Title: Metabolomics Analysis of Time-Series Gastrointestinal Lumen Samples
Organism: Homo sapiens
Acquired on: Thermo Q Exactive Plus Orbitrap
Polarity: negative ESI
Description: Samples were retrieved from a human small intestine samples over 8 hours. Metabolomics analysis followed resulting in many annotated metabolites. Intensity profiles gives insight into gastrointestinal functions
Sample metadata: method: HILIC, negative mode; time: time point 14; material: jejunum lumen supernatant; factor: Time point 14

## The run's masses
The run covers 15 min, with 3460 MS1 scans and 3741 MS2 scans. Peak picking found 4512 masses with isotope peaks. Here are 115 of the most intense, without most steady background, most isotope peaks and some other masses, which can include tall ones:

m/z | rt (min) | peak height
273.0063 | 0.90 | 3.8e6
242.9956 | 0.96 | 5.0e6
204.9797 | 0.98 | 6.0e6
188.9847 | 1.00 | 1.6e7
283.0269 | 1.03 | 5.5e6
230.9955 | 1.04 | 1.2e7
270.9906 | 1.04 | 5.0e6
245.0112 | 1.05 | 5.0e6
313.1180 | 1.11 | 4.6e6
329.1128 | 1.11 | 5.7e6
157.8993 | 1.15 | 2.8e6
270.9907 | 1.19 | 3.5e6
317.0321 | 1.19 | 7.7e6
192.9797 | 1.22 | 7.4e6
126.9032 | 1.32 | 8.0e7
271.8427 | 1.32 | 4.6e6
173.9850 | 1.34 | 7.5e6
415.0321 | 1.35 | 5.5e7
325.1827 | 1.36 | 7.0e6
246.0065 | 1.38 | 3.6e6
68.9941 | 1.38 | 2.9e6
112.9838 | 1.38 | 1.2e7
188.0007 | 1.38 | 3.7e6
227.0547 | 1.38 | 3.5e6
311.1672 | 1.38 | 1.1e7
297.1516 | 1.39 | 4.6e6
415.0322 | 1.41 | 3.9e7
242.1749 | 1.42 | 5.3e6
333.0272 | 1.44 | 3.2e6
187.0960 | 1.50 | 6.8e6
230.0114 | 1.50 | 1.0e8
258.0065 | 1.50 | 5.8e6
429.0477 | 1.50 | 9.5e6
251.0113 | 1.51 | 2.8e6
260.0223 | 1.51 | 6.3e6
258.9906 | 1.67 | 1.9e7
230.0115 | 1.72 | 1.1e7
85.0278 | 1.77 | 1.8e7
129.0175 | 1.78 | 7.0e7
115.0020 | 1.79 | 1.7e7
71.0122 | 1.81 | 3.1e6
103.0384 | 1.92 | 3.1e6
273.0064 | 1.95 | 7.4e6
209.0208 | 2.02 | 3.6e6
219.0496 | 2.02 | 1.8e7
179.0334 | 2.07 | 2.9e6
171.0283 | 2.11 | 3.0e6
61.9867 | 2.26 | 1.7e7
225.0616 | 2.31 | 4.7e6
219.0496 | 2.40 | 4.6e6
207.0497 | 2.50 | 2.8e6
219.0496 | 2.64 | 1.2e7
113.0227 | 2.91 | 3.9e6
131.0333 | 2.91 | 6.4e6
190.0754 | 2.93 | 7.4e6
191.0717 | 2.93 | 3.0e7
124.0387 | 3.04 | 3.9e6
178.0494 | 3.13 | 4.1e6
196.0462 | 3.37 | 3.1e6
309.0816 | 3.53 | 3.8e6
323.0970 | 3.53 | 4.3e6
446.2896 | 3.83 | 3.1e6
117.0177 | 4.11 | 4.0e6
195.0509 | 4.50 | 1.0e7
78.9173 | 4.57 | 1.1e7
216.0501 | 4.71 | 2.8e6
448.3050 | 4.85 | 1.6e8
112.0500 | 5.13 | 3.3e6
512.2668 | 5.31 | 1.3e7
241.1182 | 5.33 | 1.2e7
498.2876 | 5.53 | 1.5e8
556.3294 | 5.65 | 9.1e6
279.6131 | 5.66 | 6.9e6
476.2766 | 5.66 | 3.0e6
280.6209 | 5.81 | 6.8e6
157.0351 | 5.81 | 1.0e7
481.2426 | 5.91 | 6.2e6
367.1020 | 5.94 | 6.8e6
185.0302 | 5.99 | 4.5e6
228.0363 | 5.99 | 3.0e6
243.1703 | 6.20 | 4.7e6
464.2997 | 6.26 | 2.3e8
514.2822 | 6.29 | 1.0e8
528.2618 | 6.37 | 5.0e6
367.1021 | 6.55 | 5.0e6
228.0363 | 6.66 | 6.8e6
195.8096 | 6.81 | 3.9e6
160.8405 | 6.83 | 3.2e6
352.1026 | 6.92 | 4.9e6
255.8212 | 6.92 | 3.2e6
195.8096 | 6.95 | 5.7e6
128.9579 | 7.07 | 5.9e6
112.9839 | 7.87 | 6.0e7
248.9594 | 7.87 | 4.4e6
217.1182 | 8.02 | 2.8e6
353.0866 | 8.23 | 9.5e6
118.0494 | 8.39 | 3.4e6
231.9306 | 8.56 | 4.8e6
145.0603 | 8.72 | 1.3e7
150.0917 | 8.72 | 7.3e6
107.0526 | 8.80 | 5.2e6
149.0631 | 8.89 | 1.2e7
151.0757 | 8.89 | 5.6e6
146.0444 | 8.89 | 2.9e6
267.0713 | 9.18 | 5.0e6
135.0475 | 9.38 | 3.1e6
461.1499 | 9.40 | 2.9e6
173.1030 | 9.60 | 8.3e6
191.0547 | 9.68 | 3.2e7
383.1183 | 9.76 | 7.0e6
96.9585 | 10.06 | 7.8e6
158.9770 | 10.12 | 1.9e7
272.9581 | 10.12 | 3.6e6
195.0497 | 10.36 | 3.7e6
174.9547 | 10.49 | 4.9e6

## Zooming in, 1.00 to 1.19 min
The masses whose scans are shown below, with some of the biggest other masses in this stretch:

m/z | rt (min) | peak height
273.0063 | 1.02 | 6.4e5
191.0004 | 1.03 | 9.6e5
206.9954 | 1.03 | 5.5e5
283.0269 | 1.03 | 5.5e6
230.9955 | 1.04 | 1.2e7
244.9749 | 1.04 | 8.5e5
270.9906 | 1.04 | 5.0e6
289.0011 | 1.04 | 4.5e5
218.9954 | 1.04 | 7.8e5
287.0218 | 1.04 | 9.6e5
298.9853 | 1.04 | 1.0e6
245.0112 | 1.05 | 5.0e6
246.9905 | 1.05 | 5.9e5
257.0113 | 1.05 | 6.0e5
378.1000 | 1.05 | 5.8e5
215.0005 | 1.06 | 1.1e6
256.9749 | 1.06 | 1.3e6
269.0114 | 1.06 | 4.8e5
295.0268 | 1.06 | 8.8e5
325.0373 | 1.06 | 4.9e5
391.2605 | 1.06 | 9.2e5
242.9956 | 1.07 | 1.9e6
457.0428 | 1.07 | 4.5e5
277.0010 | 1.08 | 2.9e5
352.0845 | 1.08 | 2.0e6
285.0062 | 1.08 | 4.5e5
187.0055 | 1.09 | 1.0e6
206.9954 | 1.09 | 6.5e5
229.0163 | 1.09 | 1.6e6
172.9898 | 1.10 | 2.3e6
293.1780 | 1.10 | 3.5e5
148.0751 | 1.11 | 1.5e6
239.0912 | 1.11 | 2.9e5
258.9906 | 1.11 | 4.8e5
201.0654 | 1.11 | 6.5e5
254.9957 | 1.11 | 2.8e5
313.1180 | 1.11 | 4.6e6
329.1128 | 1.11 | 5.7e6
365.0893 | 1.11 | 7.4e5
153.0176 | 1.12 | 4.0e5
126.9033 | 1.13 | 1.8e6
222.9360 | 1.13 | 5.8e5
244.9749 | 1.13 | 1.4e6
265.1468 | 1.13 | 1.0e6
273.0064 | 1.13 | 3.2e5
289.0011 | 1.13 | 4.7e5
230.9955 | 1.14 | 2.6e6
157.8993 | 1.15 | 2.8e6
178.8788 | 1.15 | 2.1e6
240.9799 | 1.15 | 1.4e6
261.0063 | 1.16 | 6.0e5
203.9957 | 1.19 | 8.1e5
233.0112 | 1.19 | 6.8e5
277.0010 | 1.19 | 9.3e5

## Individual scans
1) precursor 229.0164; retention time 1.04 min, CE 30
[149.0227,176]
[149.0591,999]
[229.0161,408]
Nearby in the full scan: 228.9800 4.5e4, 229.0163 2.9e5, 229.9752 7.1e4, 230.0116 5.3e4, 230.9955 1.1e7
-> Best ion formula, uncertain: C9H9O5S-. (p = 0.68).
Possible structures for C9H10O5S [M-H]- (probability):
- 4-vinylguaiacol sulfate, C=Cc1ccc(OS(=O)(=O)O)c(OC)c1, p=0.07
- 4'-hydroxypropiophenone sulfate, CCC(=O)c1ccc(OS(=O)(=O)O)cc1, p=0.03
- none of these, p=0.90
Peak formulas, by exact mass:
- 149.0227: C8H5O3- (loss of CH4O2S)
- 149.0591: C9H9O2- (loss of SO3)
- 229.0161: C9H9O5S- (precursor)

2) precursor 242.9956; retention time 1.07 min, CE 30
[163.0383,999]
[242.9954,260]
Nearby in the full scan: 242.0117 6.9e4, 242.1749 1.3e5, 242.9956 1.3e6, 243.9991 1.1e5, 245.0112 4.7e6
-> Ion C9H7O6S-, likely [M-H]- of C9H8O6S; structure open. (p = 0.77).
Peak formulas, by exact mass:
- 163.0383: C9H7O3- (loss of SO3)
- 242.9954: C9H7O6S- (precursor)

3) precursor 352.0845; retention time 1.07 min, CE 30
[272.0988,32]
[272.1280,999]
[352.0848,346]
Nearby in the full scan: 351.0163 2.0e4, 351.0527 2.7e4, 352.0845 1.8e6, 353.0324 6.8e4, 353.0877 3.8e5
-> Ion C16H18NO6S-, likely [M-H]- of C16H19NO6S; structure open. This scan alone may not settle the call. (p = 0.89).
Peak formulas, by exact mass:
- 272.1280: C16H18NO3- (loss of SO3)
- 352.0848: C16H18NO6S- (precursor)

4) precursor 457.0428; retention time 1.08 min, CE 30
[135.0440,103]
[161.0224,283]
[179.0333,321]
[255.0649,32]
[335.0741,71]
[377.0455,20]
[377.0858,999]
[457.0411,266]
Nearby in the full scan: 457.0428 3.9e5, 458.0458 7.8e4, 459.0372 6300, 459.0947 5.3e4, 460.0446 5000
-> Ion C18H17O12S-, likely [M-H]- of C18H18O12S; structure open. (p = 0.98).
Peak formulas, by exact mass:
- 135.0440: C8H7O2-
- 161.0224: C9H5O3-
- 179.0333: C9H7O4-
- 335.0741: C16H15O8-
- 377.0858: C18H17O9- (loss of SO3)
- 457.0411: C18H17O12S- (precursor)

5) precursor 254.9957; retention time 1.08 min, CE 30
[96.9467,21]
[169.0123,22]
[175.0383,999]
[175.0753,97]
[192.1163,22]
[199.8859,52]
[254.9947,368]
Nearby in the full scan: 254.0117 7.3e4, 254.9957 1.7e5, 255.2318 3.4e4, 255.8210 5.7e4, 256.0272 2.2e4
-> Best ion formula, uncertain: C10H7O6S-. (p = 0.71).
Possible structures for C10H8O6S [M-H]- (probability):
- 4-Methylumbelliferone sulfate, Cc1cc(=O)oc2cc(OS(=O)(=O)O)ccc12, p=0.17
- (4,6-dihydroxynaphthalen-2-yl) hydrogen sulfate, O=S(=O)(O)Oc1cc(O)c2cc(O)ccc2c1, p=0.04
- none of these, p=0.79
Peak formulas, by exact mass:
- 175.0383: C10H7O3- (loss of SO3)
- 254.9947: C10H7O6S- (precursor)

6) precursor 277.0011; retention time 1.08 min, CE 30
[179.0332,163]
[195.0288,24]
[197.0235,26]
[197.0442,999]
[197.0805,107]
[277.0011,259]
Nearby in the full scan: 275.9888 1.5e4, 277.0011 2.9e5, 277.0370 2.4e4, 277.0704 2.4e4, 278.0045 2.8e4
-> Ion formula C9H9O8S-; adduct and structure open. (p = 1.00).
Peak formulas, by exact mass:
- 179.0332: C9H7O4- (loss of H2O4S)
- 197.0442: C9H9O5- (loss of SO3)
- 277.0011: C9H9O8S- (precursor)

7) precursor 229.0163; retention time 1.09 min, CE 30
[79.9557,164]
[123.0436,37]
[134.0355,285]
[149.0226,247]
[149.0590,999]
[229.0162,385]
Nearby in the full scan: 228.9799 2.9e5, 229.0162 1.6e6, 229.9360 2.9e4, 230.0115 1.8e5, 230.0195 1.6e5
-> Ion C9H9O5S-, likely [M-H]- of C9H10O5S; structure open. (p = 1.00).
Possible structures for C9H10O5S [M-H]- (probability):
- 4-vinylguaiacol sulfate, C=Cc1ccc(OS(=O)(=O)O)c(OC)c1, p=0.49
- none of these, p=0.51
Peak formulas, by exact mass:
- 134.0355: C8H6O2-•
- 149.0226: C8H5O3- (loss of CH4O2S)
- 149.0590: C9H9O2- (loss of SO3)
- 229.0162: C9H9O5S- (precursor)

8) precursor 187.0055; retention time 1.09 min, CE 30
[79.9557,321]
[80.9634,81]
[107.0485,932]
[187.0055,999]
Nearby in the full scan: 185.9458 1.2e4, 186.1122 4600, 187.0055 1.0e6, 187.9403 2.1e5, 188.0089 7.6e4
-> [M-H]- of C7H8O4S, probably p-Cresol sulfate, Cc1ccc(OS(=O)(=O)O)cc1. (p = 0.74).
Possible structures for C7H8O4S [M-H]- (probability):
- p-Cresol sulfate, Cc1ccc(OS(=O)(=O)O)cc1, p=0.74
- o-cresol sulfate, Cc1ccccc1OS(=O)(=O)O, p=0.05
- none of these, p=0.21
Peak formulas, by exact mass:
- 80.9634: HO3S-
- 107.0485: C7H7O- (*Oc1ccc(C)cc1)
- 187.0055: C7H7O4S- (precursor)

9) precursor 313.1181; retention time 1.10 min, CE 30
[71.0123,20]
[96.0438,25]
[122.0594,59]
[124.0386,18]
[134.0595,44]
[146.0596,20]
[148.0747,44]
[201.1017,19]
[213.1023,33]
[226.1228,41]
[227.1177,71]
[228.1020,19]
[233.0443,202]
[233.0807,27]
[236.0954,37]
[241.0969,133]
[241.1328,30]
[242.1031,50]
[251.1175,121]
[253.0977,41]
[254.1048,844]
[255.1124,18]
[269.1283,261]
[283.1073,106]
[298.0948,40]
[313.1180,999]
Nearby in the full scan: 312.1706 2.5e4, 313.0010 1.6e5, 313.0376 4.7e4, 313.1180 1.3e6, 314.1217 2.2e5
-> Best ion formula, uncertain: C17H17N2O4-. This scan alone may not settle the call. (p = 0.89).
Peak formulas, by exact mass:
- 122.0594: C7H8NO-
- 134.0595: C8H8NO-
- 148.0747: C9H10NO-
- 226.1228: C15H16NO- (loss of C2HNO3)
- 227.1177: C14H15N2O- (loss of C3H2O3)
- 241.0969: C14H13N2O2- (loss of C3H4O2)
- 251.1175: C16H15N2O- (loss of CH2O3)
- 254.1048: C15H14N2O2-•
- 269.1283: C16H17N2O2- (loss of CO2)
- 283.1073: C16H15N2O3- (loss of CH2O)
- 313.1180: C17H17N2O4- (precursor)

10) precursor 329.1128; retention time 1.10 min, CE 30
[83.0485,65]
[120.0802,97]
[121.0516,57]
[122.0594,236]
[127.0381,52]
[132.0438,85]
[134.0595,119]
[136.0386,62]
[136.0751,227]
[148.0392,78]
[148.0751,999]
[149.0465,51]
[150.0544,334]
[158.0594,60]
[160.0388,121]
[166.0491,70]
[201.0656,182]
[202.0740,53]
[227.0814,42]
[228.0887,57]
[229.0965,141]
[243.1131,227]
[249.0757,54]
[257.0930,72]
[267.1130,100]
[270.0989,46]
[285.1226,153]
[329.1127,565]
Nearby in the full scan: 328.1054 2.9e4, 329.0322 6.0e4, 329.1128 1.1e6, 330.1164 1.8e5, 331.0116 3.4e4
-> Best ion formula, uncertain: C17H17N2O5-. (p = 0.74).
Peak formulas, by exact mass:
- 83.0485: C5H7O-
- 120.0802: C8H10N-
- 122.0594: C7H8NO-
- 127.0381: C6H7O3-
- 132.0438: C8H6NO-
- 134.0595: C8H8NO-
- 136.0386: C7H6NO2-
- 136.0751: C8H10NO-
- 148.0392: C8H6NO2-
- 148.0751: C9H10NO-
- 150.0544: C8H8NO2-
- 158.0594: C10H8NO-
- 160.0388: C9H6NO2-
- 166.0491: C8H8NO3-
- 201.0656: C11H9N2O2-
- 227.0814: C13H11N2O2-
- 229.0965: C13H13N2O2-
- 249.0757: C13H13O5- (loss of C4H4N2)
- 285.1226: C16H17N2O3- (loss of CO2)
- 329.1127: C17H17N2O5- (precursor)

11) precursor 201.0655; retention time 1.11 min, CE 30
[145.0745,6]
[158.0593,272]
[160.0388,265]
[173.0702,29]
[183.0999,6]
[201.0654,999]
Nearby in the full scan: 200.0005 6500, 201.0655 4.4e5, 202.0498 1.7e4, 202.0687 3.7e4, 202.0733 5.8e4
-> Comes out with scan 10, whose fragments include this mass, so it may be a piece formed before the scan. Without that clue: Ion C11H9N2O2-, likely [M-H]- of C11H10N2O2; structure open. (p = 0.71).
Peak formulas, by exact mass:
- 158.0593: C10H8NO- (loss of HNCO)
- 160.0388: C9H6NO2- (loss of C2H3N)
- 173.0702: C10H9N2O- (loss of CO)
- 201.0654: C11H9N2O2- (precursor)

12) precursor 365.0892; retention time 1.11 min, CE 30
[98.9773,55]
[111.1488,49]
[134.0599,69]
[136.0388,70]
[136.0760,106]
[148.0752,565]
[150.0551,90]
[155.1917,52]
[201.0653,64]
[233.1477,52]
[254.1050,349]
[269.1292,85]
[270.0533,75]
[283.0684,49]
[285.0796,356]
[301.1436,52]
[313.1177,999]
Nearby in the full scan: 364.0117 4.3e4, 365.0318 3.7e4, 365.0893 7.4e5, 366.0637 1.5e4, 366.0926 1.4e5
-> Best ion formula, uncertain: C17H18ClN2O5-. Another ion of the same compound would help confirm this. (p = 0.72).
Peak formulas, by exact mass:
- 134.0599: C8H8NO-
- 136.0388: C7H6NO2-
- 136.0760: C8H10NO-
- 148.0752: C9H10NO-
- 150.0551: C8H8NO2-
- 201.0653: C11H9N2O2-
- 254.1050: C15H14N2O2-•
- 283.0684: C15H11N2O4-
- 313.1177: C17H17N2O4- (loss of HClO)

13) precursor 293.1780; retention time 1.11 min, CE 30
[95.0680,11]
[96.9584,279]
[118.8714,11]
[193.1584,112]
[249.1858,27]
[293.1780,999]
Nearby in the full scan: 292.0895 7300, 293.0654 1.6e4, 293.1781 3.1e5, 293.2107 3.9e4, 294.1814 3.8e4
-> Ion C14H29O4S-, likely [M-H]- of C14H30O4S; structure open. (p = 0.97). Likely class: Organic sulfuric acids and derivatives.
Possible structures for C14H30O4S [M-H]- (probability):
- sodium-tetradecyl-sulfate, CCCCC(CC)CCC(CC(C)C)OS(=O)(=O)O, p=0.43
- Myristyl sulfate, CCCCCCCCCCCCCCOS(=O)(=O)O, p=0.31
- none of these, p=0.26
Peak formulas, by exact mass:
- 96.9584: HO4S-
- 193.1584: C13H21O-
- 249.1858: C13H29O2S- (loss of CO2)
- 293.1780: C14H29O4S- (precursor)

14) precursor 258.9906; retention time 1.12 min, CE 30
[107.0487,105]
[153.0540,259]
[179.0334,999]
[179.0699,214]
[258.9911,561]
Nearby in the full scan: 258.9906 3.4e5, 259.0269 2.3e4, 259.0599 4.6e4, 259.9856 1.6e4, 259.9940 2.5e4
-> Ion C9H7O7S-, likely [M-H]- of C9H8O7S; structure open. (p = 0.99).
Peak formulas, by exact mass:
- 107.0487: C7H7O-
- 179.0334: C9H7O4- (loss of SO3)
- 258.9911: C9H7O7S- (precursor)

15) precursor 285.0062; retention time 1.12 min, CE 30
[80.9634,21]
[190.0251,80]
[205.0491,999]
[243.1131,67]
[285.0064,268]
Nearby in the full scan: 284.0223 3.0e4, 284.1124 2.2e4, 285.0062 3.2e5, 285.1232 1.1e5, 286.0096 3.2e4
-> Ion C11H9O7S-, likely [M-H]- of C11H10O7S; structure open. (p = 0.99).
Peak formulas, by exact mass:
- 205.0491: C11H9O4- (loss of SO3)
- 285.0064: C11H9O7S- (precursor)

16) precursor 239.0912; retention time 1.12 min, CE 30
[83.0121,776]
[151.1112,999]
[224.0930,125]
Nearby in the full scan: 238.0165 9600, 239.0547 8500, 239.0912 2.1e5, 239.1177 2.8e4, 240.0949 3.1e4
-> Ion C12H15O5-, likely [M-H]- of C12H16O5; structure open. (p = 0.80).
Possible structures for C12H16O5 [M-H]- (probability):
- 3-acetyl-4-hydroxy-6-(5-hydroxypentan-2-yl)pyran-2-one, CC(=O)c1c(O)cc(C(C)CCCO)oc1=O, p=0.12
- CMPF, CCCc1oc(CCC(=O)O)c(C(=O)O)c1C, p=0.06
- none of these, p=0.82
Peak formulas, by exact mass:
- 83.0121: C4H3O2-
- 151.1112: C10H15O- (loss of C2O4)

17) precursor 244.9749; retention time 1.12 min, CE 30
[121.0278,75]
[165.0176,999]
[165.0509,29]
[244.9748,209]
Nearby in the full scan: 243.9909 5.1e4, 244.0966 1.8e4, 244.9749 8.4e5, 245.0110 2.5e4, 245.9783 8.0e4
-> Ion C8H5O7S-, likely [M-H]- of C8H6O7S; structure open. (p = 1.00).
Possible structures for C8H6O7S [M-H]- (probability):
- 3-sulfooxycarbonylbenzoic acid, O=C(O)c1cccc(C(=O)OS(=O)(=O)O)c1, p=0.06
- O=Cc1cc(OS(=O)(=O)O)cc(C(=O)O)c1 (in silico), p=0.04
- 4-sulfooxycarbonylbenzoic acid, O=C(O)c1ccc(C(=O)OS(=O)(=O)O)cc1, p=0.03
- O=Cc1ccc(OS(=O)(=O)O)c(C(=O)O)c1 (in silico), p=0.03
- none of these, p=0.84
Peak formulas, by exact mass:
- 121.0278: C7H5O2-
- 165.0176: C8H5O4- (loss of SO3)
- 244.9748: C8H5O7S- (precursor)

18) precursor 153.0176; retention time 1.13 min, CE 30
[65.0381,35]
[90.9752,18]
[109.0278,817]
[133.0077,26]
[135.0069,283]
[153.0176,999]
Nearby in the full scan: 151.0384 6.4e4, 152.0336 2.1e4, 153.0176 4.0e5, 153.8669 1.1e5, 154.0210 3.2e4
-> Ion formula C7H5O4-; adduct and structure open. May be an in-source fragment. (p = 0.92).
Peak formulas, by exact mass:
- 65.0381: C5H5- (loss of C2O4)
- 109.0278: C6H5O2- (loss of CO2)
- 153.0176: C7H5O4- (precursor)

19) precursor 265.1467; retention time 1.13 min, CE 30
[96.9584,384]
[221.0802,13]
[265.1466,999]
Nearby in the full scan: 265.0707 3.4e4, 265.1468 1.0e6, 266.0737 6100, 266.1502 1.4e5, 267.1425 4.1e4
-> Tentatively Dodecyl sulfate, CCCCCCCCCCCCOS(=O)(=O)O or a related isomer (C12H26O4S, [M-H]-). (p = 0.59).
Peak formulas, by exact mass:
- 96.9584: HO4S-
- 265.1466: C12H25O4S- (precursor)

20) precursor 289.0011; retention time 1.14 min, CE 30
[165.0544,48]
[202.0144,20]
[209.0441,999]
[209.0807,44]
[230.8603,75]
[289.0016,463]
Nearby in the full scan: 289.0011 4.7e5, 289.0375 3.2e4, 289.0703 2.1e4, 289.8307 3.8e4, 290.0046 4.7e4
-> Ion C10H9O8S-, likely [M-H]- of C10H10O8S; structure open. (p = 0.99).
Peak formulas, by exact mass:
- 165.0544: C9H9O3-
- 209.0441: C10H9O5- (loss of SO3)
- 289.0016: C10H9O8S- (precursor)

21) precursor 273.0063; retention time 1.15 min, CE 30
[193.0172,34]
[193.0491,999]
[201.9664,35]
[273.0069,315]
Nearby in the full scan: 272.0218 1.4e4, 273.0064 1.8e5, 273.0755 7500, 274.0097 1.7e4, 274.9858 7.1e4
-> Ion C10H9O7S-, likely [M-H]- of C10H10O7S; structure open. (p = 0.81).
Possible structures for C10H10O7S [M-H]- (probability):
- ferulic acid 4-sulfate, COc1cc(C=CC(=O)O)ccc1OS(=O)(=O)O, p=0.27
- methyl 3-(4-hydroxy-3-sulfooxyphenyl)prop-2-enoate, COC(=O)C=Cc1ccc(O)c(OS(=O)(=O)O)c1, p=0.06
- methyl 3-(3-hydroxy-4-sulfooxyphenyl)prop-2-enoate, COC(=O)C=Cc1ccc(OS(=O)(=O)O)c(O)c1, p=0.03
- Isoferulic acid 3-sulfate, COc1ccc(C=CC(=O)O)cc1OS(=O)(=O)O, p=0.03
- none of these, p=0.61
Peak formulas, by exact mass:
- 193.0491: C10H9O4- (loss of SO3)
- 273.0069: C10H9O7S- (precursor)

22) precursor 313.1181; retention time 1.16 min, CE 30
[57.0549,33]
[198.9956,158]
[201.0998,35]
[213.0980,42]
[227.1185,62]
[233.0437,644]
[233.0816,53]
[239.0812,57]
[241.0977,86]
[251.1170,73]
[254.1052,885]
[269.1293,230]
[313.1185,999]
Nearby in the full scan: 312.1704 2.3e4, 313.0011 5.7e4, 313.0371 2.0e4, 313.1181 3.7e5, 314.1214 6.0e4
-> Ion formula C17H17N2O4-; adduct and structure open.

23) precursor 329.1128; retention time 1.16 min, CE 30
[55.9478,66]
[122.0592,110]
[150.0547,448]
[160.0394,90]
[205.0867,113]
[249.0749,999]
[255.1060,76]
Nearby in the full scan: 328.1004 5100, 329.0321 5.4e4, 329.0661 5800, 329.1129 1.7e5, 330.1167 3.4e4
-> Best ion formula, uncertain: C17H17N2O5-. This scan alone may not settle the call. (p = 0.72).
Peak formulas, by exact mass:
- 122.0592: C7H8NO-
- 150.0547: C8H8NO2-
- 160.0394: C9H6NO2-
- 205.0867: C15H11N-•
- 249.0749: C13H13O5- (loss of C4H4N2)

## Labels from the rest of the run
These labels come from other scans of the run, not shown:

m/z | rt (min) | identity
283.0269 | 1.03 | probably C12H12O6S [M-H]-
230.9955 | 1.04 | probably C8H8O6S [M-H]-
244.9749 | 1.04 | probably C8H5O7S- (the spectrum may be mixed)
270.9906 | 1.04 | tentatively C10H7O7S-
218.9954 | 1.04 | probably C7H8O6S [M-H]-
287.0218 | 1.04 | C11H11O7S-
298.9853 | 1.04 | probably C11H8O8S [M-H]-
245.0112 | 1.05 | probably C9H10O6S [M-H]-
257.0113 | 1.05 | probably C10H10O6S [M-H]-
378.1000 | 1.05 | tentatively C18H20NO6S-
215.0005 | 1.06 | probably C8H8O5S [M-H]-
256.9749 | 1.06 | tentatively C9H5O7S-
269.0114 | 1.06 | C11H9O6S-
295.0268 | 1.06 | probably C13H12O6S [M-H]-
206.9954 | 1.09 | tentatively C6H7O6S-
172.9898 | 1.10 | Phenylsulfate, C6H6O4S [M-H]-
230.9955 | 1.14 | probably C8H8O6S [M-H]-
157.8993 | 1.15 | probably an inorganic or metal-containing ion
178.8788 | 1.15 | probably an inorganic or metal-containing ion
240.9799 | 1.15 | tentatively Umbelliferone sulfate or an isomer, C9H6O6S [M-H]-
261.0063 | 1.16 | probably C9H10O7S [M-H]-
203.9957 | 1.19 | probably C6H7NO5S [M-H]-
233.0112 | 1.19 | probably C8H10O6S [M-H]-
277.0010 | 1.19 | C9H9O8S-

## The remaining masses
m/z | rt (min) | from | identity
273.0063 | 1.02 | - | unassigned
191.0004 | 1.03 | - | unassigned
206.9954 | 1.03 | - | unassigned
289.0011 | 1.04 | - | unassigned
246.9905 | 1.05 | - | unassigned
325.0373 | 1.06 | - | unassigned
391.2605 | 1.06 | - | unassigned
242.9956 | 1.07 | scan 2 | probably C9H8O6S [M-H]-
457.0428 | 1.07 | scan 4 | probably C18H18O12S [M-H]-
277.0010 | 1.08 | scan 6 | C9H9O8S-
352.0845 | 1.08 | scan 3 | probably C16H19NO6S [M-H]-
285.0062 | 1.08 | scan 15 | probably C11H10O7S [M-H]-
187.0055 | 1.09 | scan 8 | likely p-Cresol sulfate, C7H8O4S [M-H]-
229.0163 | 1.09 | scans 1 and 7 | probably C9H10O5S [M-H]-
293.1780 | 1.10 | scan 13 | probably C14H30O4S [M-H]-
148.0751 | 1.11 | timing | probably an in-source fragment of the molecule that gives 329.1128 (tentatively C17H17N2O5-)
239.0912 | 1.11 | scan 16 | probably C12H16O5 [M-H]-
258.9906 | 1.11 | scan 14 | probably C9H8O7S [M-H]-
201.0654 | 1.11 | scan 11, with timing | C11H9N2O2-, probably an in-source fragment of the molecule that gives 329.1128 (tentatively C17H17N2O5-)
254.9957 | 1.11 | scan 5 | tentatively C10H7O6S-
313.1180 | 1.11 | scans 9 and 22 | tentatively C17H17N2O4-
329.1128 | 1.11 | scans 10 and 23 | tentatively C17H17N2O5-
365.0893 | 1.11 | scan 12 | tentatively C17H18ClN2O5-
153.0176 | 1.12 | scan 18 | C7H5O4-
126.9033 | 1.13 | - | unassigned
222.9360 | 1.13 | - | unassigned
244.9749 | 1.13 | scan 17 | probably C8H6O7S [M-H]-
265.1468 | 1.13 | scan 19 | tentatively Dodecyl sulfate or an isomer, C12H26O4S [M-H]-, usually a lab contaminant
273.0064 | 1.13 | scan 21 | probably C10H10O7S [M-H]-
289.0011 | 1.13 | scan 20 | probably C10H10O8S [M-H]-